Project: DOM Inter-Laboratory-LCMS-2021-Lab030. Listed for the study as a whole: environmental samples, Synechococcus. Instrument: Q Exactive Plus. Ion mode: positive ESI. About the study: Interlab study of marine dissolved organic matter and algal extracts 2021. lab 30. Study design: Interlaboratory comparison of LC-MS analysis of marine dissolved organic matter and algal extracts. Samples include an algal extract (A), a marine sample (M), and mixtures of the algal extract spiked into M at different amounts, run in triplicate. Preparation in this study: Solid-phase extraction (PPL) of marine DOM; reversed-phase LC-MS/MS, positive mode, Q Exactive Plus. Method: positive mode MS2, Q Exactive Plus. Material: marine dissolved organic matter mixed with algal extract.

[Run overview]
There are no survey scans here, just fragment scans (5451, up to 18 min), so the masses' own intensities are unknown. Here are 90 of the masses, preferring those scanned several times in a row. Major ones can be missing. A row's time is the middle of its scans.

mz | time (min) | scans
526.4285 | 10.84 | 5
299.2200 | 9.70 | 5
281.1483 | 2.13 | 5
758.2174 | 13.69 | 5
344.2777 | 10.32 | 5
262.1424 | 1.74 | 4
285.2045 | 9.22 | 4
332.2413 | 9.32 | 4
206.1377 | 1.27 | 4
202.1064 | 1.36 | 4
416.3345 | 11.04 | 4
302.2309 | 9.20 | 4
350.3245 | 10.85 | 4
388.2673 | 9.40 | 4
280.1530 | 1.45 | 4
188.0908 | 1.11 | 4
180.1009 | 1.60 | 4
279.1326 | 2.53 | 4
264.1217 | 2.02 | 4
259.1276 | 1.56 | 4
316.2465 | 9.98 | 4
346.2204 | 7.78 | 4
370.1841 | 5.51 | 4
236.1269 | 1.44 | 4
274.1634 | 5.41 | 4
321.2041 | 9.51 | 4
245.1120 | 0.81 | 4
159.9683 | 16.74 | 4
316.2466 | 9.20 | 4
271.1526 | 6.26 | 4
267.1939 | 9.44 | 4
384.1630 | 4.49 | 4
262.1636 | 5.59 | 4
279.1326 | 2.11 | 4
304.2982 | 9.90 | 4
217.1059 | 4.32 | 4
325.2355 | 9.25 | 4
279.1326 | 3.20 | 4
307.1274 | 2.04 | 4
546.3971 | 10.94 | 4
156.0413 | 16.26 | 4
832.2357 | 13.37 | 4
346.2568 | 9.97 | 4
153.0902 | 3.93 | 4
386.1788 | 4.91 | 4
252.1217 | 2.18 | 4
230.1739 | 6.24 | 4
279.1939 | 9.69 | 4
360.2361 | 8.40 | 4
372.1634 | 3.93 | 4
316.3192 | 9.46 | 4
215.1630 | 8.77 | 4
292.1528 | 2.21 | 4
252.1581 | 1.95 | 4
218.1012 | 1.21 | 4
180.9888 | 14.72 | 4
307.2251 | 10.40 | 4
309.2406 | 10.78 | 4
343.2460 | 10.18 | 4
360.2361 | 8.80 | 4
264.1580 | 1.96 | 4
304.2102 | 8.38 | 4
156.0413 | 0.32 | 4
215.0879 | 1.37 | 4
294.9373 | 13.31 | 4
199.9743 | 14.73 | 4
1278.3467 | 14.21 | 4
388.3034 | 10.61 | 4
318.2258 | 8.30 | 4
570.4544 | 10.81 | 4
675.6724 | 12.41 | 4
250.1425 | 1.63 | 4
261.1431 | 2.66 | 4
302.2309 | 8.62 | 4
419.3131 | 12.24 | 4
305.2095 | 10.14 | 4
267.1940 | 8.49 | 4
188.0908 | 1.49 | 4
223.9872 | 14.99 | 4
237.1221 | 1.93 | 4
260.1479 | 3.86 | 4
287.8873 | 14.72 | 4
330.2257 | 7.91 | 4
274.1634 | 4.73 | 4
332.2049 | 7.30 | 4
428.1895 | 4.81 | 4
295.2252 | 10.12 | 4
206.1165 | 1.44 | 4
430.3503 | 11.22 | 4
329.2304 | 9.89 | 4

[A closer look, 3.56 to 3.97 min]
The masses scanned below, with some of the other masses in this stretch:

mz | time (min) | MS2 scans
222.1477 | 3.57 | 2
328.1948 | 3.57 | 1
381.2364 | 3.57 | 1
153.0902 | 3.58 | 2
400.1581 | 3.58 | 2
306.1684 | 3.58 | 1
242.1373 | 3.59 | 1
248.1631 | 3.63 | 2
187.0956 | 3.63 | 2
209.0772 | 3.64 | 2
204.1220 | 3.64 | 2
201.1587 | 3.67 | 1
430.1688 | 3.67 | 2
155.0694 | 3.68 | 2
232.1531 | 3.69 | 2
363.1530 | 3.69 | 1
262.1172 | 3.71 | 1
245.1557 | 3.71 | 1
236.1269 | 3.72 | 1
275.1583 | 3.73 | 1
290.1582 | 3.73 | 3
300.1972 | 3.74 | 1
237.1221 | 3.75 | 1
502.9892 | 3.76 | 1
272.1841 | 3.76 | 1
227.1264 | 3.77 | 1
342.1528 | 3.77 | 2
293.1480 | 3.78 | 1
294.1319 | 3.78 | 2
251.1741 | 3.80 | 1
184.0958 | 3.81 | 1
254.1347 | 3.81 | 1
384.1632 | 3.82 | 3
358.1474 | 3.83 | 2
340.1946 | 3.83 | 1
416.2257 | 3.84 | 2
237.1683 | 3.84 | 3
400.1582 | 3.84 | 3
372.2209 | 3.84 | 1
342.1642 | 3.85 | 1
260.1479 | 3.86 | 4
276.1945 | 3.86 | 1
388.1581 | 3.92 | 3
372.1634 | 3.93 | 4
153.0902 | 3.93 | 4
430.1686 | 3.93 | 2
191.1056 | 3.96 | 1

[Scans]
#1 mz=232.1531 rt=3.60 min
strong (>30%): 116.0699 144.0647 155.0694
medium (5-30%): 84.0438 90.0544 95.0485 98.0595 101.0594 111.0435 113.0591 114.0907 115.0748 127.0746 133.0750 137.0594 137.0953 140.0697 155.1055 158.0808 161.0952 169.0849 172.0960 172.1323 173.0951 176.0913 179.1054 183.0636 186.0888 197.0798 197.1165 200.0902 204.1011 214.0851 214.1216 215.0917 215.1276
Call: The ion is C11H22NO4+. (p = 1.00).
Peaks:
- m/z 84.0438 C4H6NO+
- m/z 90.0544 C3H8NO2+
- m/z 95.0485 C6H7O+
- m/z 98.0595 C5H8NO+
- m/z 101.0594 C5H9O2+
- m/z 111.0435 C6H7O2+
- m/z 113.0591 C6H9O2+
- m/z 114.0907 C6H12NO+
- m/z 115.0748 C6H11O2+
- m/z 116.0699 C5H10NO2+
- m/z 127.0746 C7H11O2+
- m/z 137.0594 C8H9O2+
- m/z 137.0953 C9H13O+
- m/z 144.0647 C6H10NO3+ loss of C5H12O
- m/z 155.0694 C8H11O3+
- m/z 155.1055 C9H15O2+ loss of C2H7NO2
- m/z 158.0808 C7H12NO3+ loss of C4H10O
- m/z 161.0952 C11H13O+
- m/z 169.0849 C9H13O3+
- m/z 172.0960 C8H14NO3+ loss of C3H8O
- m/z 172.1323 C9H18NO2+ loss of C2H4O2
- m/z 176.0913 C7H14NO4+ loss of C4H8
- m/z 179.1054 C11H15O2+ loss of 2 H2O + NH3
- m/z 197.1165 C11H17O3+ loss of H2O + NH3

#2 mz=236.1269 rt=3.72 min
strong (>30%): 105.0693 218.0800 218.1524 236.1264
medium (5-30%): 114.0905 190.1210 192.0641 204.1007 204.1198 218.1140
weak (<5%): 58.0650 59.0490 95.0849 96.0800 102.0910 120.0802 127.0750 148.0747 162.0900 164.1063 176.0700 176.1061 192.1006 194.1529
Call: Ion C13H18NO3+, likely [M+H]+ of C13H17NO3; structure open.

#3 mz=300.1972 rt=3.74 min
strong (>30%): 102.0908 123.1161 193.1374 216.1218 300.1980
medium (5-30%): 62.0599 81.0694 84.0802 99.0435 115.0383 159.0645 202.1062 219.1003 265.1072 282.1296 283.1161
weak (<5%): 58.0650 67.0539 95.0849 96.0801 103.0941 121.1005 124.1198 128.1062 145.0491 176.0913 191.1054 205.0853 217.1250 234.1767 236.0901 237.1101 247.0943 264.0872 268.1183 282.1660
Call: Fragments with one fitting formula: 123.1161 C9H15+, 102.0908 C5H12NO+, 99.0435 C5H7O2+, 84.0802 C5H10N+, 81.0694 C6H9+, 62.0599 C2H8NO+.

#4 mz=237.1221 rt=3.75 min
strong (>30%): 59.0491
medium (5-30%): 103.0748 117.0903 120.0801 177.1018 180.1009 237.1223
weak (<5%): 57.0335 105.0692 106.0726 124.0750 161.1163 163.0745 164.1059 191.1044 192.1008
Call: [M+H]+ of C12H16N2O3; a weak lead is methyl (2S)-2-[(2-aminoacetyl)amino]-3-phenylpropanoate, COC(=O)C(Cc1ccccc1)NC(=O)CN or something close to it. (p = 0.53).
Peaks:
- m/z 59.0491 C3H7O+
- m/z 103.0748 C5H11O2+
- m/z 117.0903 C6H13O2+
- m/z 120.0801 C8H10N+
- m/z 177.1018 C10H13N2O+ loss of C2H4O2
- m/z 180.1009 C10H14NO2+ loss of C2H3NO
- m/z 237.1223 C12H17N2O3+ precursor

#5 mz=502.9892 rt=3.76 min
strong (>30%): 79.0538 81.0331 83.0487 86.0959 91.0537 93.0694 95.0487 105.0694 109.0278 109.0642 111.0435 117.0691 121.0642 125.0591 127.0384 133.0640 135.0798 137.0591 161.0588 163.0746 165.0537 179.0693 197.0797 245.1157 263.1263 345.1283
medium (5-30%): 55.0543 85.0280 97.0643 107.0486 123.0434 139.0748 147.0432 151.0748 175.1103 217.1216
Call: Fragments with one fitting formula: 151.0748 C9H11O2+, 139.0748 C8H11O2+, 137.0591 C8H9O2+, 135.0798 C9H11O+, 127.0384 C6H7O3+, 125.0591 C7H9O2+, 123.0434 C7H7O2+, 121.0642 C8H9O+, 117.0691 C9H9+, 111.0435 C6H7O2+, 109.0642 C7H9O+, 109.0278 C6H5O2+, 107.0486 C7H7O+, 105.0694 C8H9+, 97.0643 C6H9O+, 95.0487 C6H7O+, 93.0694 C7H9+, 91.0537 C7H7+, 86.0959 C5H12N+, 85.0280 C4H5O2+, 83.0487 C5H7O+, 81.0331 C5H5O+, 79.0538 C6H7+, 55.0543 C4H7+. Possible markers: 91.0537 (benzyl or tropylium), 86.0959 (leucine or isoleucine immonium).

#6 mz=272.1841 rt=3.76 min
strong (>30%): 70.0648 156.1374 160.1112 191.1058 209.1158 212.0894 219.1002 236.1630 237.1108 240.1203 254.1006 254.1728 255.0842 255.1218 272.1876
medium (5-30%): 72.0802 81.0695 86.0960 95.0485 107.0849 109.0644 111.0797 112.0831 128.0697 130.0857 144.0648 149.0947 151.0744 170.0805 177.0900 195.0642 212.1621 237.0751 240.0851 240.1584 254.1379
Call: Ion formula probably C14H26NO4+. (p = 0.56).
Peaks:
- m/z 70.0648 C4H8N+
- m/z 72.0802 C4H10N+
- m/z 81.0695 C6H9+
- m/z 86.0960 C5H12N+
- m/z 95.0485 C6H7O+
- m/z 107.0849 C8H11+
- m/z 109.0644 C7H9O+
- m/z 111.0797 C7H11O+
- m/z 128.0697 C6H10NO2+
- m/z 130.0857 C6H12NO2+
- m/z 144.0648 C6H10NO3+
- m/z 149.0947 C10H13O+
- m/z 156.1374 C9H18NO+
- m/z 160.1112 C11H14N+
- m/z 170.0805 C8H12NO3+
- m/z 177.0900 C11H13O2+
- m/z 191.1058 C12H15O2+
- m/z 209.1158 C12H17O3+
- m/z 236.1630 C14H22NO2+ loss of 2 H2O
- m/z 240.1584 C13H22NO3+ loss of CH4O
- m/z 254.1728 C14H24NO3+ loss of H2O

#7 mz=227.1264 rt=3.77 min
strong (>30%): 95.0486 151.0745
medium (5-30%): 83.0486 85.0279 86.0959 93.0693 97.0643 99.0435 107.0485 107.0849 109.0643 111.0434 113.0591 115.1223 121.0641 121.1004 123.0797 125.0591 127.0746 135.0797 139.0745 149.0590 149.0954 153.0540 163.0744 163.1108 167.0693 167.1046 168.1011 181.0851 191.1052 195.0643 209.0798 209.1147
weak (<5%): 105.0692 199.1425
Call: Mass differences fit H2O to 209.1147, C2H6O to 181.0851. Fragments with one fitting formula: 168.1011 C9H14NO2+, 167.0693 C9H11O3+, 163.1108 C11H15O+, 153.0540 C8H9O3+, 151.0745 C9H11O2+, 149.0954 C10H13O+, 139.0745 C8H11O2+, 135.0797 C9H11O+, 127.0746 C7H11O2+, 125.0591 C7H9O2+, 123.0797 C8H11O+, 121.0641 C8H9O+, 115.1223 C6H15N2+, 113.0591 C6H9O2+, 111.0434 C6H7O2+, 109.0643 C7H9O+, 107.0849 C8H11+, 107.0485 C7H7O+, 99.0435 C5H7O2+, 97.0643 C6H9O+, 95.0486 C6H7O+, 93.0693 C7H9+, 86.0959 C5H12N+, 85.0279 C4H5O2+, 83.0486 C5H7O+.

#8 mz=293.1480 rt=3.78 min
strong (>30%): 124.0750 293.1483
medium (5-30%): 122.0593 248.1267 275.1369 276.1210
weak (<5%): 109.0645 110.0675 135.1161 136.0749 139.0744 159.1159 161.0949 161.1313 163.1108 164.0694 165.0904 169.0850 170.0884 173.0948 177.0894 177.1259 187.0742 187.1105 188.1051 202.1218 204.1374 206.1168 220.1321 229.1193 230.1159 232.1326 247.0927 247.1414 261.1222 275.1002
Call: Ion C15H21N2O4+, likely [M+H]+ of C15H20N2O4; structure open. (p = 0.84).
Peaks:
- m/z 109.0645 C7H9O+
- m/z 122.0593 C7H8NO+
- m/z 124.0750 C7H10NO+
- m/z 136.0749 C8H10NO+
- m/z 139.0744 C8H11O2+
- m/z 159.1159 C12H15+
- m/z 161.0949 C11H13O+
- m/z 161.1313 C12H17+
- m/z 163.1108 C11H15O+
- m/z 164.0694 C9H10NO2+
- m/z 165.0904 C10H13O2+
- m/z 169.0850 C9H13O3+
- m/z 173.0948 C12H13O+
- m/z 177.0894 C11H13O2+
- m/z 177.1259 C12H17O+
- m/z 187.0742 C12H11O2+
- m/z 187.1105 C13H15O+
- m/z 188.1051 C12H14NO+
- m/z 204.1374 C13H18NO+ loss of C2H3NO3
- m/z 220.1321 C13H18NO2+ loss of C2H3NO2
- m/z 230.1159 C14H16NO2+ loss of CH5NO2
- m/z 232.1326 C14H18NO2+ loss of CH3NO2
- m/z 248.1267 C14H18NO3+ loss of CH3NO
- m/z 261.1222 C14H17N2O3+ loss of CH4O
- m/z 275.1369 C15H19N2O3+ loss of H2O
- m/z 276.1210 C15H18NO4+ loss of NH3
- m/z 293.1483 C15H21N2O4+ precursor

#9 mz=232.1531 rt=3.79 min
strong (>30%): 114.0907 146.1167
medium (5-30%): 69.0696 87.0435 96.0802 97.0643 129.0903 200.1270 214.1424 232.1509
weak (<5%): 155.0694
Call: The ion is C11H22NO4+. (p = 1.00). Likely class: Fatty Acyls.
Peaks:
- m/z 69.0696 C5H9+
- m/z 87.0435 C4H7O2+
- m/z 96.0802 C6H10N+
- m/z 97.0643 C6H9O+
- m/z 114.0907 C6H12NO+
- m/z 129.0903 C7H13O2+
- m/z 146.1167 C7H16NO2+ loss of C4H6O2
- m/z 200.1270 C10H18NO3+ loss of CH4O
- m/z 214.1424 C11H20NO3+ loss of H2O
- m/z 232.1509 C11H22NO4+ precursor

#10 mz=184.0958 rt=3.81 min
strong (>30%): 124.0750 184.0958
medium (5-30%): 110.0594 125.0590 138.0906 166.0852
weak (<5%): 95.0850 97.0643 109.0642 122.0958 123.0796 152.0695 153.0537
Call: The ion is C9H14NO3+. (p = 1.00).
Peaks:
- m/z 110.0594 C6H8NO+ loss of C3H6O2
- m/z 124.0750 C7H10NO+ loss of C2H4O2
- m/z 125.0590 C7H9O2+ loss of C2H5NO
- m/z 138.0906 C8H12NO+ loss of CH2O2
- m/z 152.0695 C8H10NO2+ loss of CH4O
- m/z 166.0852 C9H12NO2+ loss of H2O
- m/z 184.0958 C9H14NO3+ precursor

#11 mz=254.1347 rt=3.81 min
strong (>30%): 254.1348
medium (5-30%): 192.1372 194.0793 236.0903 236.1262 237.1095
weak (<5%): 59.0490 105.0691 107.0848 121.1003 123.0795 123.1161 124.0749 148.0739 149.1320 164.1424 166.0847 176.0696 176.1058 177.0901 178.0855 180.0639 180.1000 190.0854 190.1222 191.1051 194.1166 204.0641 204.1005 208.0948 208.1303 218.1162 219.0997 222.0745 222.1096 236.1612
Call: Ion formula probably C11H21NNaO4+. Another ion of the same compound would help confirm this.

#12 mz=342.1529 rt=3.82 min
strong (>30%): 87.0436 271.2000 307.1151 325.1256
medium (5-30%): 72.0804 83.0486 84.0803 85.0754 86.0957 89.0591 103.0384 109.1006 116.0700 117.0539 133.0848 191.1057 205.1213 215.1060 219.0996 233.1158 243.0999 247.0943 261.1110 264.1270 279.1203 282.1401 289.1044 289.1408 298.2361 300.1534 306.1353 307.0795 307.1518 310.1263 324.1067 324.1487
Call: The ion is C16H24NO7+. (p = 0.98).
Peaks:
- m/z 83.0486 C5H7O+
- m/z 87.0436 C4H7O2+
- m/z 89.0591 C4H9O2+
- m/z 103.0384 C4H7O3+
- m/z 109.1006 C8H13+
- m/z 117.0539 C5H9O3+
- m/z 133.0848 C6H13O3+
- m/z 191.1057 C12H15O2+
- m/z 205.1213 C13H17O2+
- m/z 215.1060 C14H15O2+
- m/z 219.0996 C13H15O3+
- m/z 233.1158 C14H17O3+
- m/z 243.0999 C15H15O3+
- m/z 247.0943 C14H15O4+
- m/z 261.1110 C15H17O4+
- m/z 279.1203 C15H19O5+ loss of CH5NO2
- m/z 289.1044 C16H17O5+ loss of 2 H2O + NH3
- m/z 307.1151 C16H19O6+ loss of H2O + NH3
- m/z 310.1263 C15H20NO6+ loss of CH4O
- m/z 325.1256 C16H21O7+ loss of NH3

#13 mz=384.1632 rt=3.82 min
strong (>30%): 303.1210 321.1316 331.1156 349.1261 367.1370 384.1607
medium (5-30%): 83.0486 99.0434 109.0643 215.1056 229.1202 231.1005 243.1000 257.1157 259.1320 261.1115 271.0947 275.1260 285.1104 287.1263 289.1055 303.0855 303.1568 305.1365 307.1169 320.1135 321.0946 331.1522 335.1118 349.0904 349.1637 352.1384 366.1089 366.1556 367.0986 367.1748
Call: Ion C18H26NO8+, likely [M+NH4]+ of C18H22O8; structure open. (p = 0.95).
Peaks:
- m/z 83.0486 C5H7O+
- m/z 99.0434 C5H7O2+
- m/z 109.0643 C7H9O+
- m/z 215.1056 C14H15O2+
- m/z 229.1202 C15H17O2+
- m/z 231.1005 C14H15O3+
- m/z 243.1000 C15H15O3+
- m/z 257.1157 C16H17O3+
- m/z 259.1320 C16H19O3+
- m/z 261.1115 C15H17O4+
- m/z 271.0947 C16H15O4+
- m/z 275.1260 C16H19O4+
- m/z 285.1104 C17H17O4+
- m/z 287.1263 C17H19O4+
- m/z 289.1055 C16H17O5+
- m/z 303.0855 C16H15O6+
- m/z 303.1210 C17H19O5+
- m/z 305.1365 C17H21O5+ loss of CH5NO3
- m/z 321.0946 C16H17O7+
- m/z 321.1316 C17H21O6+ loss of CH5NO2
- m/z 331.1156 C18H19O6+ loss of 2 H2O + NH3
- m/z 349.1261 C18H21O7+ loss of H2O + NH3
- m/z 367.1370 C18H23O8+ loss of NH3
- m/z 384.1607 C18H26NO8+ precursor

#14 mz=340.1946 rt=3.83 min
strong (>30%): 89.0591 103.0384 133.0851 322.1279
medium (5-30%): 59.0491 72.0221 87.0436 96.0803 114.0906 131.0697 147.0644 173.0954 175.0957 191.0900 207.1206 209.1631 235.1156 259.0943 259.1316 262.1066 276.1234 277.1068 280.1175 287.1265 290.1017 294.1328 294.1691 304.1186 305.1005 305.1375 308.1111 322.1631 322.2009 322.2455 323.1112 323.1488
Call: Fragments with one fitting formula: 147.0644 C6H11O4+, 133.0851 C6H13O3+, 131.0697 C6H11O3+, 114.0906 C6H12NO+, 103.0384 C4H7O3+, 96.0803 C6H10N+, 89.0591 C4H9O2+, 87.0436 C4H7O2+, 59.0491 C3H7O+. Possible markers: 133.0851 (polyethylene glycol unit), 89.0591 (polyethylene glycol unit). Ranked ion formulas (unconfirmed): C14H30NO8+, score 0.20.

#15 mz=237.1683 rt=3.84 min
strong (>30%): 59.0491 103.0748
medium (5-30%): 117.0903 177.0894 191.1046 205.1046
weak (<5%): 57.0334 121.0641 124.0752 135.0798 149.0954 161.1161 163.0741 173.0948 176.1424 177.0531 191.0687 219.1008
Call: Ion C11H25O5+, likely [M+H]+ of C11H24O5; structure open. (p = 0.94). Likely class: Organooxygen compounds.
Peaks:
- m/z 59.0491 C3H7O+
- m/z 103.0748 C5H11O2+
- m/z 117.0903 C6H13O2+

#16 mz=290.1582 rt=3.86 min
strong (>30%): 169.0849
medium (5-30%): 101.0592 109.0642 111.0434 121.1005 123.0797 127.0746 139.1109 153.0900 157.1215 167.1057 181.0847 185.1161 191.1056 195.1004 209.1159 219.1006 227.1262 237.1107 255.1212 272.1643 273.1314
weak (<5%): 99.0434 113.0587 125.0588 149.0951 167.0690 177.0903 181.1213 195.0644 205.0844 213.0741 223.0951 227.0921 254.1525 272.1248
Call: The ion is C13H24NO6+. (p = 0.99).
Peaks:
- m/z 99.0434 C5H7O2+
- m/z 101.0592 C5H9O2+
- m/z 109.0642 C7H9O+
- m/z 111.0434 C6H7O2+
- m/z 113.0587 C6H9O2+
- m/z 123.0797 C8H11O+
- m/z 125.0588 C7H9O2+
- m/z 127.0746 C7H11O2+
- m/z 139.1109 C9H15O+
- m/z 153.0900 C9H13O2+
- m/z 157.1215 C9H17O2+
- m/z 167.1057 C10H15O2+
- m/z 169.0849 C9H13O3+
- m/z 177.0903 C11H13O2+
- m/z 181.0847 C10H13O3+
- m/z 181.1213 C11H17O2+
- m/z 185.1161 C10H17O3+
- m/z 191.1056 C12H15O2+
- m/z 195.1004 C11H15O3+
- m/z 209.1159 C12H17O3+
- m/z 219.1006 C13H15O3+
- m/z 223.0951 C12H15O4+
- m/z 227.1262 C12H19O4+ loss of CH5NO2
- m/z 237.1107 C13H17O4+ loss of 2 H2O + NH3
- m/z 255.1212 C13H19O5+ loss of H2O + NH3
- m/z 273.1314 C13H21O6+ loss of NH3

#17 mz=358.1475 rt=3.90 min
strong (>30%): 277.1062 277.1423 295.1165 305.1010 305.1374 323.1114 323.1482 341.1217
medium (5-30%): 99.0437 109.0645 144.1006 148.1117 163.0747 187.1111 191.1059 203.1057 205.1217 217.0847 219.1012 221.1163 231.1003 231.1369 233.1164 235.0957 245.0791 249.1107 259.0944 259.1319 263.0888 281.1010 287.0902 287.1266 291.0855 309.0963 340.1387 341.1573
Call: The ion is C16H24NO8+. (p = 1.00).
Peaks:
- m/z 99.0437 C5H7O2+
- m/z 109.0645 C7H9O+
- m/z 163.0747 C10H11O2+
- m/z 187.1111 C13H15O+
- m/z 191.1059 C12H15O2+
- m/z 203.1057 C13H15O2+
- m/z 205.1217 C13H17O2+
- m/z 217.0847 C13H13O3+
- m/z 219.1012 C13H15O3+
- m/z 221.1163 C13H17O3+
- m/z 231.1003 C14H15O3+
- m/z 231.1369 C15H19O2+
- m/z 233.1164 C14H17O3+
- m/z 235.0957 C13H15O4+
- m/z 245.0791 C14H13O4+
- m/z 249.1107 C14H17O4+
- m/z 259.0944 C15H15O4+
- m/z 277.1062 C15H17O5+
- m/z 281.1010 C14H17O6+ loss of C2H7NO2
- m/z 287.0902 C16H15O5+
- m/z 291.0855 C15H15O6+
- m/z 295.1165 C15H19O6+ loss of CH5NO2
- m/z 305.1010 C16H17O6+ loss of 2 H2O + NH3
- m/z 323.1114 C16H19O7+ loss of H2O + NH3
- m/z 341.1217 C16H21O8+ loss of NH3

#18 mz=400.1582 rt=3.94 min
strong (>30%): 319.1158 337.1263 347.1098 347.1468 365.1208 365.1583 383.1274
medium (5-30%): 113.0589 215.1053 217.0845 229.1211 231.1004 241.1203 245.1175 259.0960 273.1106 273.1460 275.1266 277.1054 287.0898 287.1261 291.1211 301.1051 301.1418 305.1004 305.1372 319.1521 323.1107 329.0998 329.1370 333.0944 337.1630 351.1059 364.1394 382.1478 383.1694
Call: The ion is C18H26NO9+. (p = 1.00).
Peaks:
- m/z 113.0589 C6H9O2+
- m/z 215.1053 C14H15O2+
- m/z 217.0845 C13H13O3+
- m/z 229.1211 C15H17O2+
- m/z 231.1004 C14H15O3+
- m/z 241.1203 C16H17O2+
- m/z 259.0960 C15H15O4+
- m/z 273.1106 C16H17O4+
- m/z 273.1460 C17H21O3+
- m/z 275.1266 C16H19O4+
- m/z 277.1054 C15H17O5+
- m/z 287.0898 C16H15O5+
- m/z 287.1261 C17H19O4+
- m/z 291.1211 C16H19O5+
- m/z 301.1051 C17H17O5+
- m/z 305.1004 C16H17O6+
- m/z 305.1372 C17H21O5+ loss of CH5NO4
- m/z 319.1158 C17H19O6+
- m/z 323.1107 C16H19O7+ loss of C2H7NO2
- m/z 329.0998 C18H17O6+
- m/z 333.0944 C17H17O7+
- m/z 337.1263 C17H21O7+ loss of CH5NO2
- m/z 347.1098 C18H19O7+ loss of 2 H2O + NH3
- m/z 351.1059 C17H19O8+
- m/z 365.1208 C18H21O8+ loss of H2O + NH3
- m/z 382.1478 C18H24NO8+ loss of H2O

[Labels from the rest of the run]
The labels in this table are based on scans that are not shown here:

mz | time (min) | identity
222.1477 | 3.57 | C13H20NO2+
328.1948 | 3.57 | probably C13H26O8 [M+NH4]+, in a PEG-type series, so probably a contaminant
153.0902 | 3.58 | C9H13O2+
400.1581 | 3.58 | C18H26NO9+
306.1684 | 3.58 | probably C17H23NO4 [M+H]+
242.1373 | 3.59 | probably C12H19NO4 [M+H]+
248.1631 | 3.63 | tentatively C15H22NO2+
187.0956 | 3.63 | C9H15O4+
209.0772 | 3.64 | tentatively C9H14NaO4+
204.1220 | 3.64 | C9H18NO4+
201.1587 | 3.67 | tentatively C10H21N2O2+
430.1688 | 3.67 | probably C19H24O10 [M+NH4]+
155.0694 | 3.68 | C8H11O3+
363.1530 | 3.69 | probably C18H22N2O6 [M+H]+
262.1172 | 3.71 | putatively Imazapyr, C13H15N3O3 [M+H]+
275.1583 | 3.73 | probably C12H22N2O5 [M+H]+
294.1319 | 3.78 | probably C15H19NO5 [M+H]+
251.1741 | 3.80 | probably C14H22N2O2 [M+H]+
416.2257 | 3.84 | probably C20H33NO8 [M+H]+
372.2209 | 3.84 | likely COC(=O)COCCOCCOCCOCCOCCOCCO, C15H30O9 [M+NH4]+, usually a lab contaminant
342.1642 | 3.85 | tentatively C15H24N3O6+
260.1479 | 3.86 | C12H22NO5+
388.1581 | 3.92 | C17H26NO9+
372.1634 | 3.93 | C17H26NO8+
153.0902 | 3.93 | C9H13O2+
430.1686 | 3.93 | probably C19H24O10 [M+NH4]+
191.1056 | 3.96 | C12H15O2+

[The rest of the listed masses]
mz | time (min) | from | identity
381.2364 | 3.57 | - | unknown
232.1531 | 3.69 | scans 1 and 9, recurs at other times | C11H22NO4+ (perhaps background, or a peak's tail)
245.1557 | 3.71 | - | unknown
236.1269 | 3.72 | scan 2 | probably C13H17NO3 [M+H]+
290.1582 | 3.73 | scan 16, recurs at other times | C13H24NO6+ (perhaps background, or a peak's tail)
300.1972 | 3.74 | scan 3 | unknown
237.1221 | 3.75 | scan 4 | tentatively methyl (2S)-2-[(2-aminoacetyl)amino]-3-phenylpropanoate or an isomer, C12H16N2O3 [M+H]+
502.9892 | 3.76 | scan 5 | unknown
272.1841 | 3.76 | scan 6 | tentatively C14H26NO4+
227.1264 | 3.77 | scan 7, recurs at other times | unknown (perhaps background, or a peak's tail)
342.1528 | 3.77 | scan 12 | C16H24NO7+
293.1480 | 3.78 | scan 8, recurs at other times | probably C15H20N2O4 [M+H]+ (perhaps background, or a peak's tail)
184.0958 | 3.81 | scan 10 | C9H14NO3+
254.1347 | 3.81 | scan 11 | tentatively C11H21NNaO4+
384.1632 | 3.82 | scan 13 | probably C18H22O8 [M+NH4]+
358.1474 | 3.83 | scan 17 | C16H24NO8+
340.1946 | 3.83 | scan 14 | unknown
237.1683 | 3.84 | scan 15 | probably C11H24O5 [M+H]+
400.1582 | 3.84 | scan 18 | C18H26NO9+
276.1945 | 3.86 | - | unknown